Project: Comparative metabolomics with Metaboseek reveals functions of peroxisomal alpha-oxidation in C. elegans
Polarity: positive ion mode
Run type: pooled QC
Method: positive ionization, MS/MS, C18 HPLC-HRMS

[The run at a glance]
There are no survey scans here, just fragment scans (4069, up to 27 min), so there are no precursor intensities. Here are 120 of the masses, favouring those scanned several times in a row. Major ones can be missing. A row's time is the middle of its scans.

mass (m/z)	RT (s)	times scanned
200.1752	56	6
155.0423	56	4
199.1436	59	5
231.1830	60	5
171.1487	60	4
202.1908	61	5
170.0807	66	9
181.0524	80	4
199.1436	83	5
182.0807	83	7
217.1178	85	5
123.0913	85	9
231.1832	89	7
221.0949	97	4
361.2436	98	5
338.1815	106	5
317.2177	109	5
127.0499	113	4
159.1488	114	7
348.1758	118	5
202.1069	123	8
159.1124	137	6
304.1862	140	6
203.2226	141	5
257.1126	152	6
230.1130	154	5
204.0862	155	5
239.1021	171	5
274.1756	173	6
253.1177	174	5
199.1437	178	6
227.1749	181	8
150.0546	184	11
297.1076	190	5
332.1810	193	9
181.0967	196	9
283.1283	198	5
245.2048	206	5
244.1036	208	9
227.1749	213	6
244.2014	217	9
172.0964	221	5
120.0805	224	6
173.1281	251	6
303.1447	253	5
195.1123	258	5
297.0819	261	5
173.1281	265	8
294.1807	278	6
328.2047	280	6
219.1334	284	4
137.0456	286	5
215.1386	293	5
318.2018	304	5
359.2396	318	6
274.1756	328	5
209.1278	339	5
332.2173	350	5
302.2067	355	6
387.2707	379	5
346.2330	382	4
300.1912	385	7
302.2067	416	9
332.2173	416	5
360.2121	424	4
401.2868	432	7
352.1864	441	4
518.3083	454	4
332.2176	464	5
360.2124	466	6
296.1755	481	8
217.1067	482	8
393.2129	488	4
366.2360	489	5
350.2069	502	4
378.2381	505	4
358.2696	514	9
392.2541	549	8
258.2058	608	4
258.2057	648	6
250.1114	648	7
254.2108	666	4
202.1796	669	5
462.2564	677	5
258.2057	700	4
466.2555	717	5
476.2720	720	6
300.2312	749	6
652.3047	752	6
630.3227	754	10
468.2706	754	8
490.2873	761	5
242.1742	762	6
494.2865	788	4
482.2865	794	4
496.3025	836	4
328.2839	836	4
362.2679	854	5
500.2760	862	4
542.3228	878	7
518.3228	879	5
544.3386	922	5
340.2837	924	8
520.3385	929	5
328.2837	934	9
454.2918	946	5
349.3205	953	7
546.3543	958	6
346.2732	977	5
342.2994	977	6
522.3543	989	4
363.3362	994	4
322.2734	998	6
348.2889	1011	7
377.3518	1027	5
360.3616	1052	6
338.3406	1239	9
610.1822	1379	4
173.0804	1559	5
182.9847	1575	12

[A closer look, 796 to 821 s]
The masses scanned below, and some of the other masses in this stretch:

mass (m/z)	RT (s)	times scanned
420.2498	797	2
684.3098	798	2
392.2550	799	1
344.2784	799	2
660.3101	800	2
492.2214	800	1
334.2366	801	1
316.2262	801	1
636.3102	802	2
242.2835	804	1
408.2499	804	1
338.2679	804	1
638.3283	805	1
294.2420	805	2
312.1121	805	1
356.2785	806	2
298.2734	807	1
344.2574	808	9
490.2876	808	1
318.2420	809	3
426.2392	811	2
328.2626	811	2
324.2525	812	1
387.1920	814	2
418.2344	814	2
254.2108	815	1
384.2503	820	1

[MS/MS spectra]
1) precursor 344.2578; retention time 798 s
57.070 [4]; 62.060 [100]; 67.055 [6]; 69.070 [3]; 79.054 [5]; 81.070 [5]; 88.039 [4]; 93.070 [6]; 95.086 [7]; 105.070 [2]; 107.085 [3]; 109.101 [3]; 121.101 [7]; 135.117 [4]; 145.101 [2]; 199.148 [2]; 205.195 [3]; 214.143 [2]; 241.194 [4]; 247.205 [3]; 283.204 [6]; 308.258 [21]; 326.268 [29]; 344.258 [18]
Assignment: Level 3: NAE 20:6 | C22H33NO2 | [M+H]+.

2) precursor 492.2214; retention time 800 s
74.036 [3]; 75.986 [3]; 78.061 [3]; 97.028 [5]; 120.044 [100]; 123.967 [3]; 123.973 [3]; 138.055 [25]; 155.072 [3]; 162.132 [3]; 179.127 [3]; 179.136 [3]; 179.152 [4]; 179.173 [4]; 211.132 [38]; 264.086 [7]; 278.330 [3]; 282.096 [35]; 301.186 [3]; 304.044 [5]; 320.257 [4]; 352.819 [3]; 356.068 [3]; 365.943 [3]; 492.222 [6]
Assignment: Fragments with one fitting formula: 138.055 C7H8NO2+. Tentative formulas, best first: C25H34NO9+ 0.74. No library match.

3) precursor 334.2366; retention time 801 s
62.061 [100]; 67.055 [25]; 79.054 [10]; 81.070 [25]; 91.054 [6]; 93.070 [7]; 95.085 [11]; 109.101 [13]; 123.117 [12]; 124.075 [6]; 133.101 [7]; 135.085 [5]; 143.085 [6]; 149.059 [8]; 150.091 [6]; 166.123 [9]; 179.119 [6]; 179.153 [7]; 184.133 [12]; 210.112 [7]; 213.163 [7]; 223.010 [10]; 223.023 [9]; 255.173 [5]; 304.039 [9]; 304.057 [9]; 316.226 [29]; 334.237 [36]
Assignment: Ion formula C20H32NO3+; adduct and structure open. (p = 0.97)

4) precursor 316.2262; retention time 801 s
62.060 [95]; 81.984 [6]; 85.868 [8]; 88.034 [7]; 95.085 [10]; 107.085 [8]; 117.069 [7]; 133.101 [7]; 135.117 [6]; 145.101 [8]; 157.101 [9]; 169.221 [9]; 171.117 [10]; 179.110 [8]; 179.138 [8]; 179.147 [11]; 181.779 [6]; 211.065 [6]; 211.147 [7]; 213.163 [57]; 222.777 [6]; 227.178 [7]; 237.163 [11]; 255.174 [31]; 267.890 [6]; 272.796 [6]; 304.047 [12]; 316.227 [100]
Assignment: Ion formula C20H30NO2+; adduct and structure open. (p = 0.99)

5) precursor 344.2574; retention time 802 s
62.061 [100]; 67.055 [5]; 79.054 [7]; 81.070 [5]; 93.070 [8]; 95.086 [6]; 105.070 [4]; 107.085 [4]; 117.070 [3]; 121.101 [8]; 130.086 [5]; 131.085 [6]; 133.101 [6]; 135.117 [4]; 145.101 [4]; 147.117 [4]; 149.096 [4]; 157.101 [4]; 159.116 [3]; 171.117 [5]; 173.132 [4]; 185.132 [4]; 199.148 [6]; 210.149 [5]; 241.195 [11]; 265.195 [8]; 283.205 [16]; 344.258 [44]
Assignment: [M+H]+ of NAE 20:6, C22H33NO2 (rule-based lipid annotation).

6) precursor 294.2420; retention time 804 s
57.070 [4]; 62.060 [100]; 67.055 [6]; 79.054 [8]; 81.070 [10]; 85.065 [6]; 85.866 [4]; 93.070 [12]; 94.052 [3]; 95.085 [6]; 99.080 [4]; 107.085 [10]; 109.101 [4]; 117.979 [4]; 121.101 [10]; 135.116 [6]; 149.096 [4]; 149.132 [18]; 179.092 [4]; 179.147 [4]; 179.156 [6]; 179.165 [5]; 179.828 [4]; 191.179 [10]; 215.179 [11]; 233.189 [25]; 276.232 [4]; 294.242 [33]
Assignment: NAE 16:3, C18H31NO2, [M+H]+; N-acylethanolamine by its class-specific fragments.

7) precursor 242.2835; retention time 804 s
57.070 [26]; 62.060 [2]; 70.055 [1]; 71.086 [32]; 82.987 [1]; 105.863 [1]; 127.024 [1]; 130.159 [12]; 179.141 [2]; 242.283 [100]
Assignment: Ion formula C16H36N+; adduct and structure open. (p = 1.00) Likely class: Organonitrogen compounds.

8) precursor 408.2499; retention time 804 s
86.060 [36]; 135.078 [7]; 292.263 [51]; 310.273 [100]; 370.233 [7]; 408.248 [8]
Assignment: Losses from the precursor: H3PO4 to 310.273. Ion formula probably C19H39NO6P+. (p = 0.62).
Chance of each structure for C19H38NO6P [M+H]+:
CCCCCCC=CCCCCCCCC(=O)NCC(O)COP(=O)(O)O: 0.26
something else: 0.74

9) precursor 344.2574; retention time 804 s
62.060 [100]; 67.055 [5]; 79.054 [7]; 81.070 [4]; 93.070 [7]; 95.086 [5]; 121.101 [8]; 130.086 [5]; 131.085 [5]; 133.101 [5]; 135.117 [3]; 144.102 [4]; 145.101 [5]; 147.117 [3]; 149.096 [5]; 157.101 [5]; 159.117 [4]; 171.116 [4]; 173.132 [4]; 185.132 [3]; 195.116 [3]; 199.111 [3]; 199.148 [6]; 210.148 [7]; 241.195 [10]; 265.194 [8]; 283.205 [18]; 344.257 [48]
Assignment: NAE 20:6, C22H33NO2, [M+H]+; N-acylethanolamine by its class-specific fragments. Double-bond position and branching are not determined.

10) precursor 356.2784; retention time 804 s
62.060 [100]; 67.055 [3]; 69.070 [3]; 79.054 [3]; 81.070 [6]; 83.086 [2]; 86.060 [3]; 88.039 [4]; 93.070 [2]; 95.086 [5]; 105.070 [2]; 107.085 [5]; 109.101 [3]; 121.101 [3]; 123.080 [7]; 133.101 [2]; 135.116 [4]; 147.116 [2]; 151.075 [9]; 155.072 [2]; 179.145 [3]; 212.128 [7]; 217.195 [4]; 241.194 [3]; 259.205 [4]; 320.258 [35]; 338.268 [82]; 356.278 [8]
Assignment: Losses from the precursor: H2O to 338.268, 2 H2O to 320.258. A weak lead: NAE 18:2;O2, C20H37NO4, [M+H]+. (p = 0.77)

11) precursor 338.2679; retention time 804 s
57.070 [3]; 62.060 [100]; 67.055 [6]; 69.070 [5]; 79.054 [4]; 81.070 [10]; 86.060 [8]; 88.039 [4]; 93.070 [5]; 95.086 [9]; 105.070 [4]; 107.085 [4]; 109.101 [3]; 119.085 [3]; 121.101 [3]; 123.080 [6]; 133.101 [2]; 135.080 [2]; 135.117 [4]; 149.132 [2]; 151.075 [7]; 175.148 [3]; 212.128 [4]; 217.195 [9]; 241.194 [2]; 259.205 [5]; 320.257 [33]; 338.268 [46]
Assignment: Losses from the precursor: H2O to 320.257. A weak lead: NAE 18:3;O, C20H35NO3, [M+H]+. (p = 0.82)

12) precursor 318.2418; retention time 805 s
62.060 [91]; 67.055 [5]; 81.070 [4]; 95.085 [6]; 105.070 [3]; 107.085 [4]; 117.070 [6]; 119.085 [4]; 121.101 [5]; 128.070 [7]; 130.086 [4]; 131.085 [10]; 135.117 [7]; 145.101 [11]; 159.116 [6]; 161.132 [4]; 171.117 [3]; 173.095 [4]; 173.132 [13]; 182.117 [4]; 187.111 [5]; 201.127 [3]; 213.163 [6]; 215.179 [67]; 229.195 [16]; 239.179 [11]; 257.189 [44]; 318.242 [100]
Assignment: NAE 18:5, C20H31NO2, [M+H]+; N-acylethanolamine by its class-specific fragments.

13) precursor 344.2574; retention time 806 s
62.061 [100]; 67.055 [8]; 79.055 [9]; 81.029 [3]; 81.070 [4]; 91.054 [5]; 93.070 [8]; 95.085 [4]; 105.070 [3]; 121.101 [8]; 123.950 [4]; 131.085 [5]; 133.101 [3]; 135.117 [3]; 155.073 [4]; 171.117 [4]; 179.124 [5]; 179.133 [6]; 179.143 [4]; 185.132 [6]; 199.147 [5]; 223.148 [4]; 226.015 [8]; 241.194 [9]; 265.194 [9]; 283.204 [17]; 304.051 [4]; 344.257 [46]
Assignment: Level 3: NAE 20:6 | C22H33NO2 | [M+H]+. Double-bond position and branching are not determined.

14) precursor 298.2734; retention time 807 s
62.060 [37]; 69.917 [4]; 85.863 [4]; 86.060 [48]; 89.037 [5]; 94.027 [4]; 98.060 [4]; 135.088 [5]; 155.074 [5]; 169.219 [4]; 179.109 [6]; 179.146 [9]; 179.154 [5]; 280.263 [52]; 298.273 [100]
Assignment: Lipid: NAE 16:1 (C18H35NO2, [M+H]+).

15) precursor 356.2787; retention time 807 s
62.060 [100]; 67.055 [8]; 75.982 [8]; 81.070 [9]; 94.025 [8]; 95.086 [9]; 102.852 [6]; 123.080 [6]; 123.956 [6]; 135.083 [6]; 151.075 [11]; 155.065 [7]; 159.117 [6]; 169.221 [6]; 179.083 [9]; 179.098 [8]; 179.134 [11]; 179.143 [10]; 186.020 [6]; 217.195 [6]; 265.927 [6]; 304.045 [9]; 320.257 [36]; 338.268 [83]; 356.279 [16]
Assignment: Losses from the precursor: H2O to 338.268, 2 H2O to 320.257. Likely formula C20H37NO4 ([M+H]+, ion C20H38NO4+). (p = 0.71)

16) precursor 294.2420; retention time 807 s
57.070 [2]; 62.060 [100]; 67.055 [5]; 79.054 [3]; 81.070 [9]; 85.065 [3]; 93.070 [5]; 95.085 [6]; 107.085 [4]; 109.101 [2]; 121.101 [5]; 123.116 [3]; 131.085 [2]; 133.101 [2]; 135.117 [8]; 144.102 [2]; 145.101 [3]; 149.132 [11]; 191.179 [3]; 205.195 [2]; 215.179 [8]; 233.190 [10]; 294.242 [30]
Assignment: Level 3: NAE 16:3 | C18H31NO2 | [M+H]+.

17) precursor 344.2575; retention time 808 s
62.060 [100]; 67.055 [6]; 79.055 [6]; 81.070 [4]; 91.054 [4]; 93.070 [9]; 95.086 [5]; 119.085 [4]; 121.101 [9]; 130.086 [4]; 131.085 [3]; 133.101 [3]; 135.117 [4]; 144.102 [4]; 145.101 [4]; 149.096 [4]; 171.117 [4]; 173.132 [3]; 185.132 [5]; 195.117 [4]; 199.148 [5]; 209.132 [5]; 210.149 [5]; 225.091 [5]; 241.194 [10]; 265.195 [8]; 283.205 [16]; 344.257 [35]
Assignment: Fragments are those of a N-acylethanolamine. Mass fits NAE 20:6, C22H33NO2, as [M+H]+.

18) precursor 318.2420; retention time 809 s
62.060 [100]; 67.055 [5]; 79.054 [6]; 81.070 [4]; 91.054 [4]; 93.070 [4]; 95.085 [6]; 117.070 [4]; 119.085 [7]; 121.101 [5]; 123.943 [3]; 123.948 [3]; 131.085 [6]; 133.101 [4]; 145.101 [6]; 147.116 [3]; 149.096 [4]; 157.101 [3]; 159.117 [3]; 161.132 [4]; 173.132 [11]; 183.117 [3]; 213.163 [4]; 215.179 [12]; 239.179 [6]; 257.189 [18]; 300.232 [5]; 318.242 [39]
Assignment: Lipid: NAE 18:5 (C20H31NO2, [M+H]+).

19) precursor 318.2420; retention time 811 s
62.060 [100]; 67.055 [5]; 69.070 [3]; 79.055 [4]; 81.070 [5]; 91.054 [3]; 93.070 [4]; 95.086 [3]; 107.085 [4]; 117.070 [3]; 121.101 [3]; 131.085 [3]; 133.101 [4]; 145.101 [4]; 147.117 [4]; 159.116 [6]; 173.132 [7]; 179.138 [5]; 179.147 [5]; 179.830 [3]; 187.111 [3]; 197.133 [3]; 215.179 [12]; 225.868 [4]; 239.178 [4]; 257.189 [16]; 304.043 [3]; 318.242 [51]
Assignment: Fragments are those of a N-acylethanolamine. Mass fits NAE 18:5, C20H31NO2, as [M+H]+. Double-bond position and branching are not determined.

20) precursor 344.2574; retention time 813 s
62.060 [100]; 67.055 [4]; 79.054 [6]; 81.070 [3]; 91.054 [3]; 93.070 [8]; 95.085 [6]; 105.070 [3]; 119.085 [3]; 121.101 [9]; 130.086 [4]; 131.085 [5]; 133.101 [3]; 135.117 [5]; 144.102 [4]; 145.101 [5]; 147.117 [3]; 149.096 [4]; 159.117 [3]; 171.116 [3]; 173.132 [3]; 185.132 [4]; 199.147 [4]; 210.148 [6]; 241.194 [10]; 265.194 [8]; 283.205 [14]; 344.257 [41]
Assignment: [M+H]+ of NAE 20:6, C22H33NO2 (rule-based lipid annotation). The chain is known only by its carbons and double bonds.

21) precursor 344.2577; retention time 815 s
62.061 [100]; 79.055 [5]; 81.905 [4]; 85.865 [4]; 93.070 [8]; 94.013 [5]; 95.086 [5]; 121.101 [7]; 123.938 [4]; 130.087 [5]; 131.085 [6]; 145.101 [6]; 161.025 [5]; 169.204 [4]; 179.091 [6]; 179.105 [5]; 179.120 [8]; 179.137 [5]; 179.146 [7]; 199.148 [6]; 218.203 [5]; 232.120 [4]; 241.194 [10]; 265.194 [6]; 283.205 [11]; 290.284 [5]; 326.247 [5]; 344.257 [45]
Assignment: NAE 20:6, C22H33NO2, [M+H]+; N-acylethanolamine by its class-specific fragments.

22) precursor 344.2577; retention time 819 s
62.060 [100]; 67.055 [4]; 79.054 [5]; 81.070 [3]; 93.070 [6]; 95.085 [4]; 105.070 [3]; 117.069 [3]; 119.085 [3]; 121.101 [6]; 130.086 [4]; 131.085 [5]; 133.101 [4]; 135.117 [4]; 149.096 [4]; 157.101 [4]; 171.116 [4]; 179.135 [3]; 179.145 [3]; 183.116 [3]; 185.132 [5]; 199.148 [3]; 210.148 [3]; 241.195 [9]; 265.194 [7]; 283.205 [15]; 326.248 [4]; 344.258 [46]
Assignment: N-acylethanolamine; NAE 20:6; C22H33NO2; [M+H]+.

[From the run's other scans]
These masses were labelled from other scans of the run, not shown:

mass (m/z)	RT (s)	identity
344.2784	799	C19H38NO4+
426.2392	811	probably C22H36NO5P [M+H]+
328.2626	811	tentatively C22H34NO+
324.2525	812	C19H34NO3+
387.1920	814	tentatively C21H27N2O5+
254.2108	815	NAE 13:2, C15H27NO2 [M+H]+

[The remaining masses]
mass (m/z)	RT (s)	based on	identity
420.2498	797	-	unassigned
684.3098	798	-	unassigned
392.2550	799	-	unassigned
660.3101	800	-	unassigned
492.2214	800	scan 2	unassigned
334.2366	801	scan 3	C20H32NO3+
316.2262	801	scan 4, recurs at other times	C20H30NO2+ (perhaps background, or a peak's tail)
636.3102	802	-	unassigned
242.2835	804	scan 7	C16H36N+
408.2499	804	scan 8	tentatively C19H39NO6P+
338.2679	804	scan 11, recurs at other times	tentatively NAE 18:3;O, C20H35NO3 [M+H]+ (perhaps background, or a peak's tail)
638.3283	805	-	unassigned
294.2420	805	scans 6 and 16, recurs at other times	NAE 16:3, C18H31NO2 [M+H]+ (perhaps background, or a peak's tail)
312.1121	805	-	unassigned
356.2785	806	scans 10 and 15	tentatively NAE 18:2;O2, C20H37NO4 [M+H]+
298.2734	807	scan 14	NAE 16:1, C18H35NO2 [M+H]+
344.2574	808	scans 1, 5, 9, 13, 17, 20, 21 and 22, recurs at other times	NAE 20:6, C22H33NO2 [M+H]+ (perhaps background, or a peak's tail)
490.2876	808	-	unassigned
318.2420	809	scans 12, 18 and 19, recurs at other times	NAE 18:5, C20H31NO2 [M+H]+ (perhaps background, or a peak's tail)
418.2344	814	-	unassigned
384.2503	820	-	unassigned